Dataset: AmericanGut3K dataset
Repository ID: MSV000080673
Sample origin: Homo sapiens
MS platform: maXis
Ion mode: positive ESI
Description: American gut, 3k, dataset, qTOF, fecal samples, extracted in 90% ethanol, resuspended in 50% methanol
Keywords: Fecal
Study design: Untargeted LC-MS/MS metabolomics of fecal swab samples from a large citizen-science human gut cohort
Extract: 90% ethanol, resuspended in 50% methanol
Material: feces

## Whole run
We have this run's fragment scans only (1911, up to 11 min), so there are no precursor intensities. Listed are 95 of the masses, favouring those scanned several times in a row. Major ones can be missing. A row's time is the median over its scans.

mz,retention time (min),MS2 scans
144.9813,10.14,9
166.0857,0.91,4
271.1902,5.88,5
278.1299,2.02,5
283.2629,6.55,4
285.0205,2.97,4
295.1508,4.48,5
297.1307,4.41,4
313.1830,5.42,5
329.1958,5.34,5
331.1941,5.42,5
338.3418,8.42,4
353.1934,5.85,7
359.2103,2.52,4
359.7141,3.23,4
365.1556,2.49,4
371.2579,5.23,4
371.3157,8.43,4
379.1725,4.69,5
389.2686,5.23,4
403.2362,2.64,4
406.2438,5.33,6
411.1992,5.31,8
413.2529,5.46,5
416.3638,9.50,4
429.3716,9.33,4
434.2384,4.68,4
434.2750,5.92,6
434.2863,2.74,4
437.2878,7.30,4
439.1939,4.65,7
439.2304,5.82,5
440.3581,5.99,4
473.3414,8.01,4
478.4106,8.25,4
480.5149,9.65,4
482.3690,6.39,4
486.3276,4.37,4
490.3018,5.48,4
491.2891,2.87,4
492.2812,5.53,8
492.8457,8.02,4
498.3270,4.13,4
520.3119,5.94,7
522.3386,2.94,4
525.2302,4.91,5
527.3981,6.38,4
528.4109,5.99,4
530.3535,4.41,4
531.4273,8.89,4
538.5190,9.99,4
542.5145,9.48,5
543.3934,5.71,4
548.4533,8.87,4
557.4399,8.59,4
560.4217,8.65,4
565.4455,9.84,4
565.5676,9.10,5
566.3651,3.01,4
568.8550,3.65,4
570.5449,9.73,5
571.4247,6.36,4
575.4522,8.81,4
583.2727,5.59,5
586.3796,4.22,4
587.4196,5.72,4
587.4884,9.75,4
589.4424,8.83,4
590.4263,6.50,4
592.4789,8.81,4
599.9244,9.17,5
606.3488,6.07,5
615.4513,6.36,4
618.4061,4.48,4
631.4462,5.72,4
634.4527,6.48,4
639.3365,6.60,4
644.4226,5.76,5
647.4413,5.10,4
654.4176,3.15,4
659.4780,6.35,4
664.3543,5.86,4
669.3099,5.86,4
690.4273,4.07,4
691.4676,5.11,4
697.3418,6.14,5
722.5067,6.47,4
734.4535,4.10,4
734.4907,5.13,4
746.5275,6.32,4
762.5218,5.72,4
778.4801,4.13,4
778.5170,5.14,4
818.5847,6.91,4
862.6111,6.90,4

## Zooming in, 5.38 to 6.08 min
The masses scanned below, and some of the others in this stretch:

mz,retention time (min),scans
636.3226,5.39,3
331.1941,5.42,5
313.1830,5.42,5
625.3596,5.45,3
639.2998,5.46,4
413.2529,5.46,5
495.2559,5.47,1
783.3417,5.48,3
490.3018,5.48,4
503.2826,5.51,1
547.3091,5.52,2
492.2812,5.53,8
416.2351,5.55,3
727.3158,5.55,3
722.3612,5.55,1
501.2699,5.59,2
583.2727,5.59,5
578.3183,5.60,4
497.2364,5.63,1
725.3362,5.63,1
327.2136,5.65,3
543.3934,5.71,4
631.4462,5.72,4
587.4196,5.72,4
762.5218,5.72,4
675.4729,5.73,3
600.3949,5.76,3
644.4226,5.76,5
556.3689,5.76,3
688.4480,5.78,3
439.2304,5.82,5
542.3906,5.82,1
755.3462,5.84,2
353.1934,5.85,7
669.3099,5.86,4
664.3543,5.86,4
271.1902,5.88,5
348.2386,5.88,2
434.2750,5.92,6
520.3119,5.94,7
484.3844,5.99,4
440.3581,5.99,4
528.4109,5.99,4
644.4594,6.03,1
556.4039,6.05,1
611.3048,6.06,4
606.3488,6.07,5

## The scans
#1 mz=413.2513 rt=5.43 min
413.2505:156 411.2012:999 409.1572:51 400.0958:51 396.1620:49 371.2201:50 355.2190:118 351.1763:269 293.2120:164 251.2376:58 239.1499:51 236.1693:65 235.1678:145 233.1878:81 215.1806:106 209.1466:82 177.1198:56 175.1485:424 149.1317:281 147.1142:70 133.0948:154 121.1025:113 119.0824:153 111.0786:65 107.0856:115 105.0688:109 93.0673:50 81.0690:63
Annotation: Tentative composition C22H37O7+. A better scan would help confirm this.

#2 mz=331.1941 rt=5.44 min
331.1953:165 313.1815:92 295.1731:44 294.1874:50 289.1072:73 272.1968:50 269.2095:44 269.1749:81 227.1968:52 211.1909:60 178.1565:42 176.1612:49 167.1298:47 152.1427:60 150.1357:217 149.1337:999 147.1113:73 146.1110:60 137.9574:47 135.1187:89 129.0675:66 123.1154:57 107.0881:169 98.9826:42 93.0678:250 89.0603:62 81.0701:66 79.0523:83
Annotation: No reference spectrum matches. Formula: undetermined. By mass alone: 152.1427 C10H18N+, 89.0603 C4H9O2+, 81.0701 C6H9+.

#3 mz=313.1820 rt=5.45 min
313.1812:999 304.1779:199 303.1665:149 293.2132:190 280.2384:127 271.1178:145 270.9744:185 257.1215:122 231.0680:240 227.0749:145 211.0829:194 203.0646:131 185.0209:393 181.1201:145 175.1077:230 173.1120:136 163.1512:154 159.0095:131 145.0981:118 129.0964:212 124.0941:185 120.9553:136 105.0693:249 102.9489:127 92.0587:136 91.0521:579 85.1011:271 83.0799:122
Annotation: Tentative composition C17H29O3S+. A better scan would help confirm this. Some main peaks are unassigned, so the spectrum may be mixed.

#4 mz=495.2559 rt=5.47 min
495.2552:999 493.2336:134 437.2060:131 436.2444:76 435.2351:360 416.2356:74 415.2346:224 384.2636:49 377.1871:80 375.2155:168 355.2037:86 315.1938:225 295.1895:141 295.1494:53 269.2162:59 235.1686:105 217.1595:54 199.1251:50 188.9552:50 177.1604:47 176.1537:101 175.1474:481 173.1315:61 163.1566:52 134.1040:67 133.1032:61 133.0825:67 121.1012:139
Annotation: Tentative composition C24H40NaO9+. Confidence 0.59.
Annotated peaks:
- 121.1012 = C9H13+
- 173.1315 = C13H17+
- 175.1474 = C13H19+
- 217.1595 = C15H21O+
- 235.1686 = C15H23O2+
- 295.1494 = C14H24NaO5+
- 295.1895 = C17H27O4+
- 315.1938 = C18H28NaO3+ loss of C6H12O6
- 435.2351 = C22H36NaO7+ loss of C2H4O2
- 495.2552 = C24H40NaO9+ precursor

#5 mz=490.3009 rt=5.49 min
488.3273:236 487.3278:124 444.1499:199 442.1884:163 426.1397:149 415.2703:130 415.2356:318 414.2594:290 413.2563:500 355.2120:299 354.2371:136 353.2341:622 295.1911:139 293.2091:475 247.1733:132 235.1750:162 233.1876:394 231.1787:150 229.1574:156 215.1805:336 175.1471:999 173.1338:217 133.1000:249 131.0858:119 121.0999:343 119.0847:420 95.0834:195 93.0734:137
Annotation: Composition C24H44NO9+; not identified further. Confidence 0.96.
Annotated peaks:
- 119.0847 = C9H11+
- 121.0999 = C9H13+
- 131.0858 = C10H11+
- 175.1471 = C13H19+
- 229.1574 = C16H21O+
- 293.2091 = C18H29O3+ loss of C6H15NO6
- 295.1911 = C17H27O4+ loss of C7H17NO5
- 353.2341 = C23H31NO2+•
- 355.2120 = C19H31O6+ loss of C5H13NO3
- 414.2594 = C22H38O7+•
- 415.2703 = C22H39O7+ loss of C2H5NO2

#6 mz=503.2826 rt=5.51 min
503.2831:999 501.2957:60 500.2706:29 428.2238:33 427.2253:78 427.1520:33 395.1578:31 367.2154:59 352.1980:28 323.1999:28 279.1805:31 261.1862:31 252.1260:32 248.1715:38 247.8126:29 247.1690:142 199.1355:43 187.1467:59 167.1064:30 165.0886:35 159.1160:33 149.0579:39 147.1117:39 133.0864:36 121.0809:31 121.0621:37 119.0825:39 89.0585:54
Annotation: Tentative composition C21H39N6O8+. The call may need more than this one scan. Confidence 0.57.
Annotated peaks:
- 147.1117 = C6H15N2O2+
- 149.0579 = C7H7N3O+•
- 159.1160 = C12H15+
- 165.0886 = C6H9N6+
- 167.1064 = C10H15O2+
- 187.1467 = C14H19+
- 199.1355 = C14H17N+•
- 247.1690 = C16H23O2+
- 252.1260 = C16H16N2O+•
- 323.1999 = C20H25N3O+•
- 428.2238 = C19H32N4O7+•
- 503.2831 = C21H39N6O8+ precursor

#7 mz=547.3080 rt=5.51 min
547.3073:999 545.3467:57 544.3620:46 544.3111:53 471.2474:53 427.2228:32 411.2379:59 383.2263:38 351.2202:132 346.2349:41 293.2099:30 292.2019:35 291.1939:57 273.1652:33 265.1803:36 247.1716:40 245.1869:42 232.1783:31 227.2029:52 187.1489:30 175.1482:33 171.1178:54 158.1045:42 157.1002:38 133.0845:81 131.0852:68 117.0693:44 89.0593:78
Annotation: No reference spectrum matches. Formula: undetermined. By mass alone: 157.1002 C12H13+, 131.0852 C10H11+, 117.0693 C9H9+, 89.0593 C4H9O2+. Commonly read as 89.0593 (polyethylene glycol unit), though other structures fit.

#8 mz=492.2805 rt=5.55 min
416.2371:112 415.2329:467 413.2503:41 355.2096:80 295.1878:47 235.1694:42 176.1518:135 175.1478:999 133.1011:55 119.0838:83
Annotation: C23H42NO10+; most likely C23H38O10 as [M+NH4]+. No structure assigned. Confidence 0.87. Class: Carboxylic acids and derivatives.
Chance of each structure for C23H38O10 [M+NH4]+:
- (4,6,7,9-tetraacetyloxy-5-propyldecan-2-yl) acetate, CCCC(C(CC(C)OC(C)=O)OC(C)=O)C(OC(C)=O)C(CC(C)OC(C)=O)OC(C)=O: 9%
- CCCC(CC(CC(CC(CC(C)OC(C)=O)OC(C)=O)OC(C)=O)OC(C)=O)OC(C)=O (in silico): 5%
- not listed: 86%
Annotated peaks:
- 175.1478 = C13H19+
- 235.1694 = C15H23O2+
- 295.1878 = C17H27O4+ loss of C6H15NO6
- 355.2096 = C19H31O6+ loss of C4H11NO4
- 413.2503 = C22H37O7+ loss of CH5NO3
- 415.2329 = C21H35O8+ loss of C2H7NO2

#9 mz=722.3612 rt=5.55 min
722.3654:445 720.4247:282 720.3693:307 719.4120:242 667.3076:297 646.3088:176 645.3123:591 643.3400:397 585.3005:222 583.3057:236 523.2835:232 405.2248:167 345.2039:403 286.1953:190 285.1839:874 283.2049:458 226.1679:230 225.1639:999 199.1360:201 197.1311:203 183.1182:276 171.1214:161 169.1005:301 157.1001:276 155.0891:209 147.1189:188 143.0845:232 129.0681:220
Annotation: Tentative composition C33H56NO16+. A better scan would help confirm this. Confidence 0.65.
Annotated peaks:
- 143.0845 = C11H11+
- 157.1001 = C12H13+
- 169.1005 = C13H13+
- 197.1311 = C15H17+
- 199.1360 = C14H17N+•
- 225.1639 = C17H21+
- 283.2049 = C20H27O+
- 285.1839 = C19H25O2+
- 345.2039 = C21H29O4+
- 405.2248 = C23H33O6+
- 645.3123 = C31H49O14+ loss of C2H7NO2
- 646.3088 = C30H48NO14+ loss of C3H8O2
- 722.3654 = C33H56NO16+ precursor

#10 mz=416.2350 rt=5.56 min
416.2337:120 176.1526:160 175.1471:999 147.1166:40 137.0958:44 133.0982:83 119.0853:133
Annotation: [M+H]+ of C23H33N3O2S; best candidate, uncertain: Cc1cc(C(C)(C)C)cc(C)c1CN1CCN(c2ccc(S(N)(=O)=O)cc2)CC1. Confidence 0.52.
Chance of each structure for C23H33N3O2S [M+H]+:
- Cc1cc(C(C)(C)C)cc(C)c1CN1CCN(c2ccc(S(N)(=O)=O)cc2)CC1: 52%
- not listed: 48%
Annotated peaks:
- 119.0853 = C9H11+
- 137.0958 = C9H13O+
- 147.1166 = C11H15+
- 175.1471 = C13H19+
- 416.2337 = C23H34N3O2S+ precursor

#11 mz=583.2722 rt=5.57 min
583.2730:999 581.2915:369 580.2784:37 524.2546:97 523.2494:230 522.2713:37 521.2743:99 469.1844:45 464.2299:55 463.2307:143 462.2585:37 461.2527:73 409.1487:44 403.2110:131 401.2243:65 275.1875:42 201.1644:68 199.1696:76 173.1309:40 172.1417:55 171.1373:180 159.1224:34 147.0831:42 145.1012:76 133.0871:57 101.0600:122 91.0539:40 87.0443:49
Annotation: Tentative composition C27H44NaO12+. A better scan would help confirm this. Confidence 0.79.
Annotated peaks:
- 87.0443 = C4H7O2+
- 91.0539 = C7H7+
- 101.0600 = C5H9O2+
- 145.1012 = C11H13+
- 171.1373 = C10H19O2+
- 199.1696 = C12H23O2+
- 201.1644 = C15H21+
- 409.1487 = C18H26NaO9+ loss of C9H18O3
- 521.2743 = C26H42NaO9+ loss of CH2O3
- 523.2494 = C25H40NaO10+ loss of C2H4O2
- 583.2730 = C27H44NaO12+ precursor

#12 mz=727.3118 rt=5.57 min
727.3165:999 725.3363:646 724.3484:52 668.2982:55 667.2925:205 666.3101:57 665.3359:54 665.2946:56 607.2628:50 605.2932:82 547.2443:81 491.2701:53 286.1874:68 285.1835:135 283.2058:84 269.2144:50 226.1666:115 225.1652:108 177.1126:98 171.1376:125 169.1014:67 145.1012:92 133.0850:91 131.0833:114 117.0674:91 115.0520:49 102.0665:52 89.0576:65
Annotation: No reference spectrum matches. Formula: undetermined. Precursor loses C2H4O2 to 667.2925, C6H12O6 to 547.2443. By mass alone: 169.1014 C13H13+, 145.1012 C11H13+.

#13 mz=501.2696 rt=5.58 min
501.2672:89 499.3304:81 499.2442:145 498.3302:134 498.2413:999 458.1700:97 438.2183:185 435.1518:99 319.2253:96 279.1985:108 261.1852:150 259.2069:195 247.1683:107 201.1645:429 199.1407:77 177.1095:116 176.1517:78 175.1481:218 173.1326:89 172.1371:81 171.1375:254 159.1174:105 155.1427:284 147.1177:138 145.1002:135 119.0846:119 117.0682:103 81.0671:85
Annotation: Tentative composition C25H41O10+. A better scan would help confirm this.

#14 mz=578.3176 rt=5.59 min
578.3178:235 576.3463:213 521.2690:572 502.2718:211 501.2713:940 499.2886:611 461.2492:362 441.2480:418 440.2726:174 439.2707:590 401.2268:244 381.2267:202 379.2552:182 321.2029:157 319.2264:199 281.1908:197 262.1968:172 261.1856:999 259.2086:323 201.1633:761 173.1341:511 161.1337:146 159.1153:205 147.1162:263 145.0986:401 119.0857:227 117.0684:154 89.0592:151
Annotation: Tentative composition C27H48NO12+. A better scan would help confirm this. Confidence 0.79.
Annotated peaks:
- 89.0592 = C4H9O2+
- 119.0857 = C9H11+
- 147.1162 = C11H15+
- 201.1633 = C15H21+
- 261.1856 = C17H25O2+
- 281.1908 = C20H25O+
- 319.2264 = C20H31O3+
- 381.2267 = C21H33O6+ loss of C6H15NO6
- 439.2707 = C24H39O7+ loss of C3H9NO5
- 441.2480 = C23H37O8+ loss of C4H11NO4
- 499.2886 = C26H43O9+ loss of CH5NO3
- 501.2713 = C25H41O10+ loss of C2H7NO2
- 578.3178 = C27H48NO12+ precursor

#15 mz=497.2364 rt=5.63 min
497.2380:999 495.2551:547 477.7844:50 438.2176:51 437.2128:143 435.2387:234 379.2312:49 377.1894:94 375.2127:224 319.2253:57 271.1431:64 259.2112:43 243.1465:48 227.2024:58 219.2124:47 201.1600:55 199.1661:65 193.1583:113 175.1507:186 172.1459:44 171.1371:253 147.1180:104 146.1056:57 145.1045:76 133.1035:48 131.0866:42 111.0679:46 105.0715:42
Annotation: Composition C23H38NaO10+; not identified further. This ion alone may not settle the call.

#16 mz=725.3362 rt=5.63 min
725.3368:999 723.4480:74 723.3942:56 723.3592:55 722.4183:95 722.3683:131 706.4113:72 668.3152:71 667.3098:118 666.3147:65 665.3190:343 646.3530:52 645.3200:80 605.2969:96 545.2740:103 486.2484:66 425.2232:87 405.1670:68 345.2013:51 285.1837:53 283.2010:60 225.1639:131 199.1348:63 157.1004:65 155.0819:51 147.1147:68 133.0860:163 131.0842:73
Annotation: Tentative composition C34H54NaO15+. Confidence 0.66.
Annotated peaks:
- 131.0842 = C10H11+
- 157.1004 = C12H13+
- 225.1639 = C17H21+
- 283.2010 = C18H28NaO+
- 345.2013 = C19H30NaO4+
- 545.2740 = C28H42NaO9+ loss of C6H12O6
- 605.2969 = C32H45O11+
- 645.3200 = C33H50NaO11+ loss of CH4O4
- 646.3530 = C32H54O13+•
- 665.3190 = C34H49O13+
- 725.3368 = C34H54NaO15+ precursor

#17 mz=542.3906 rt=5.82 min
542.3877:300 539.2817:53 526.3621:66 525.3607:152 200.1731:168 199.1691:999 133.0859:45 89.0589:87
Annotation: C26H56NO10+; most likely C26H52O10 as [M+NH4]+. No structure assigned. Confidence 0.94. Class: Fatty Acyls.
Chance of each structure for C26H52O10 [M+NH4]+:
- CCCCCCCCCC(=O)OCCOCCOCCOCCOCCOCCOCCOCCO: 46%
- not listed: 54%
Annotated peaks:
- 89.0589 = C4H9O2+
- 199.1691 = C12H23O2+
- 525.3607 = C26H53O10+ loss of NH3
- 542.3877 = C26H56NO10+ precursor

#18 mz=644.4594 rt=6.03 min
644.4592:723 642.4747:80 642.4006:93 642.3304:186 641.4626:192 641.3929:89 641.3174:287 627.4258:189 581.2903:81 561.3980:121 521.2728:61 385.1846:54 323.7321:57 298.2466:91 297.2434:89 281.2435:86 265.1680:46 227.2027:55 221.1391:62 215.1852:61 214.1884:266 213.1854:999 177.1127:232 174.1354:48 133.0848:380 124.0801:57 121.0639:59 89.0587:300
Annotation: C31H66NO12+; most likely C31H62O12 as [M+NH4]+. No structure assigned. Confidence 0.94. Class: Fatty Acyls.
Chance of each structure for C31H62O12 [M+NH4]+:
- CCCCCCCCCCC(=O)OCCOCCOCCOCCOCCOCCOCCOCCOCCOCCO (in silico): 19%
- not listed: 81%
Annotated peaks:
- 89.0587 = C4H9O2+
- 121.0639 = C8H9O+
- 213.1854 = C13H25O2+
- 221.1391 = C10H21O5+
- 297.2434 = C18H33O3+
- 561.3980 = C30H57O9+
- 644.4592 = C31H66NO12+ precursor

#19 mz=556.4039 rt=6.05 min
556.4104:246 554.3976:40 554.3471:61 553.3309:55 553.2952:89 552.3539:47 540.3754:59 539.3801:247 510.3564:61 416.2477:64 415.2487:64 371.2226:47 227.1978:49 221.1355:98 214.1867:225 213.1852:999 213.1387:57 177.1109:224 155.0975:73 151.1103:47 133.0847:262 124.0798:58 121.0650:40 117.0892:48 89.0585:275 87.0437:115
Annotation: C27H58NO10+; most likely C27H54O10 as [M+NH4]+. No structure assigned. Confidence 0.93.
Chance of each structure for C27H54O10 [M+NH4]+:
- CCCCCCCCCCC(=O)OCCOCCOCCOCCOCCOCCOCCOCCO (in silico): 18%
- not listed: 82%
Annotated peaks:
- 87.0437 = C4H7O2+
- 89.0585 = C4H9O2+
- 121.0650 = C8H9O+
- 213.1852 = C13H25O2+
- 416.2477 = C17H38NO10+ loss of C10H20
- 539.3801 = C27H55O10+ loss of NH3
- 540.3754 = C26H54NO10+ loss of CH4
- 556.4104 = C27H58NO10+ precursor

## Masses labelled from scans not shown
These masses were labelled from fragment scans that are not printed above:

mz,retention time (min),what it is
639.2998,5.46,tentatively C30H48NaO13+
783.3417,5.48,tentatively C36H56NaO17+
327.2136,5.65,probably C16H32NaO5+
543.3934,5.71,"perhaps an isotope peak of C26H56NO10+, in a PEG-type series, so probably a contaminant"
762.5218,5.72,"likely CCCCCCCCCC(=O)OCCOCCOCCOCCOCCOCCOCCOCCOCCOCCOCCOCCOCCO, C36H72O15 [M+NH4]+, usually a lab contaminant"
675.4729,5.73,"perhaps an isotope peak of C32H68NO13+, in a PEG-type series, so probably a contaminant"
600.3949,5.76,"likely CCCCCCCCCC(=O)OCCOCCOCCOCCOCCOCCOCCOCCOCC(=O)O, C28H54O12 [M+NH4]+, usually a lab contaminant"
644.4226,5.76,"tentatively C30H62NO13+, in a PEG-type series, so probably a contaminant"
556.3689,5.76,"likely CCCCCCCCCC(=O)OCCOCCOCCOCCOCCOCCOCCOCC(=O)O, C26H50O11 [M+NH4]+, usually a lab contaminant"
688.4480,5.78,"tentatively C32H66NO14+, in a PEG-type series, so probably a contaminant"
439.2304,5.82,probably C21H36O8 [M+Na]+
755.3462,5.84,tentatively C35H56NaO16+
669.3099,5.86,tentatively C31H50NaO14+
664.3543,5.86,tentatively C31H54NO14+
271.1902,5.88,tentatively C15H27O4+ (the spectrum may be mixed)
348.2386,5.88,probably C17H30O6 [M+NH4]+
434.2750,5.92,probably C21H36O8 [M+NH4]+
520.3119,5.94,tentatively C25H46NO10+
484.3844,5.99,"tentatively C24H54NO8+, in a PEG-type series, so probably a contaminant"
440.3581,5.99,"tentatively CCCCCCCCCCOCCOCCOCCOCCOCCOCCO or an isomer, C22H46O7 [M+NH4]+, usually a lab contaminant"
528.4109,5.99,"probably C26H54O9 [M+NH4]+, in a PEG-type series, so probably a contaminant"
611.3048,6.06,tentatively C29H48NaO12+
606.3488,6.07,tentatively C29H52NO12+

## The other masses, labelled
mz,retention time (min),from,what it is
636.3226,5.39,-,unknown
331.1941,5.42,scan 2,unknown
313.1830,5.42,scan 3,tentatively C17H29O3S+ (the spectrum may be mixed)
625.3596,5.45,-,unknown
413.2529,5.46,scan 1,tentatively C22H37O7+
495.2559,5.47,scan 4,tentatively C24H40NaO9+
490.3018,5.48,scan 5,C24H44NO9+
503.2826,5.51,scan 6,tentatively C21H39N6O8+
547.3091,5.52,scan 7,unknown
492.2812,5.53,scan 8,probably C23H38O10 [M+NH4]+
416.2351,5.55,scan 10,"tentatively Cc1cc(C(C)(C)C)cc(C)c1CN1CCN(c2ccc(S(N)(=O)=O)cc2)CC1, C23H33N3O2S [M+H]+"
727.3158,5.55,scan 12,unknown
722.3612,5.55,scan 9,tentatively C33H56NO16+
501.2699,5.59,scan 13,tentatively C25H41O10+
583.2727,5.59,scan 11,tentatively C27H44NaO12+
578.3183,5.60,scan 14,tentatively C27H48NO12+
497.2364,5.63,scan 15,probably C23H38NaO10+
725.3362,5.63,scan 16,tentatively C34H54NaO15+
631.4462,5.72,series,"probably a PEG-type polymer or detergent, one of a series with steps of C2H4O"
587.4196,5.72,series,"probably a PEG-type polymer or detergent, one of a series with steps of C2H4O"
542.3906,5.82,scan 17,probably C26H52O10 [M+NH4]+
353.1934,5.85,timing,probably [M+Na]+ of the molecule that gives 348.2386 (C17H30O6)
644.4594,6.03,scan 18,probably C31H62O12 [M+NH4]+
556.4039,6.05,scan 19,probably C27H54O10 [M+NH4]+

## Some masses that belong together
- At 5.88 min, 2 masses probably come from one molecule, C17H30O6: 348.2386 [M+NH4]+ and 353.1934 [M+Na]+.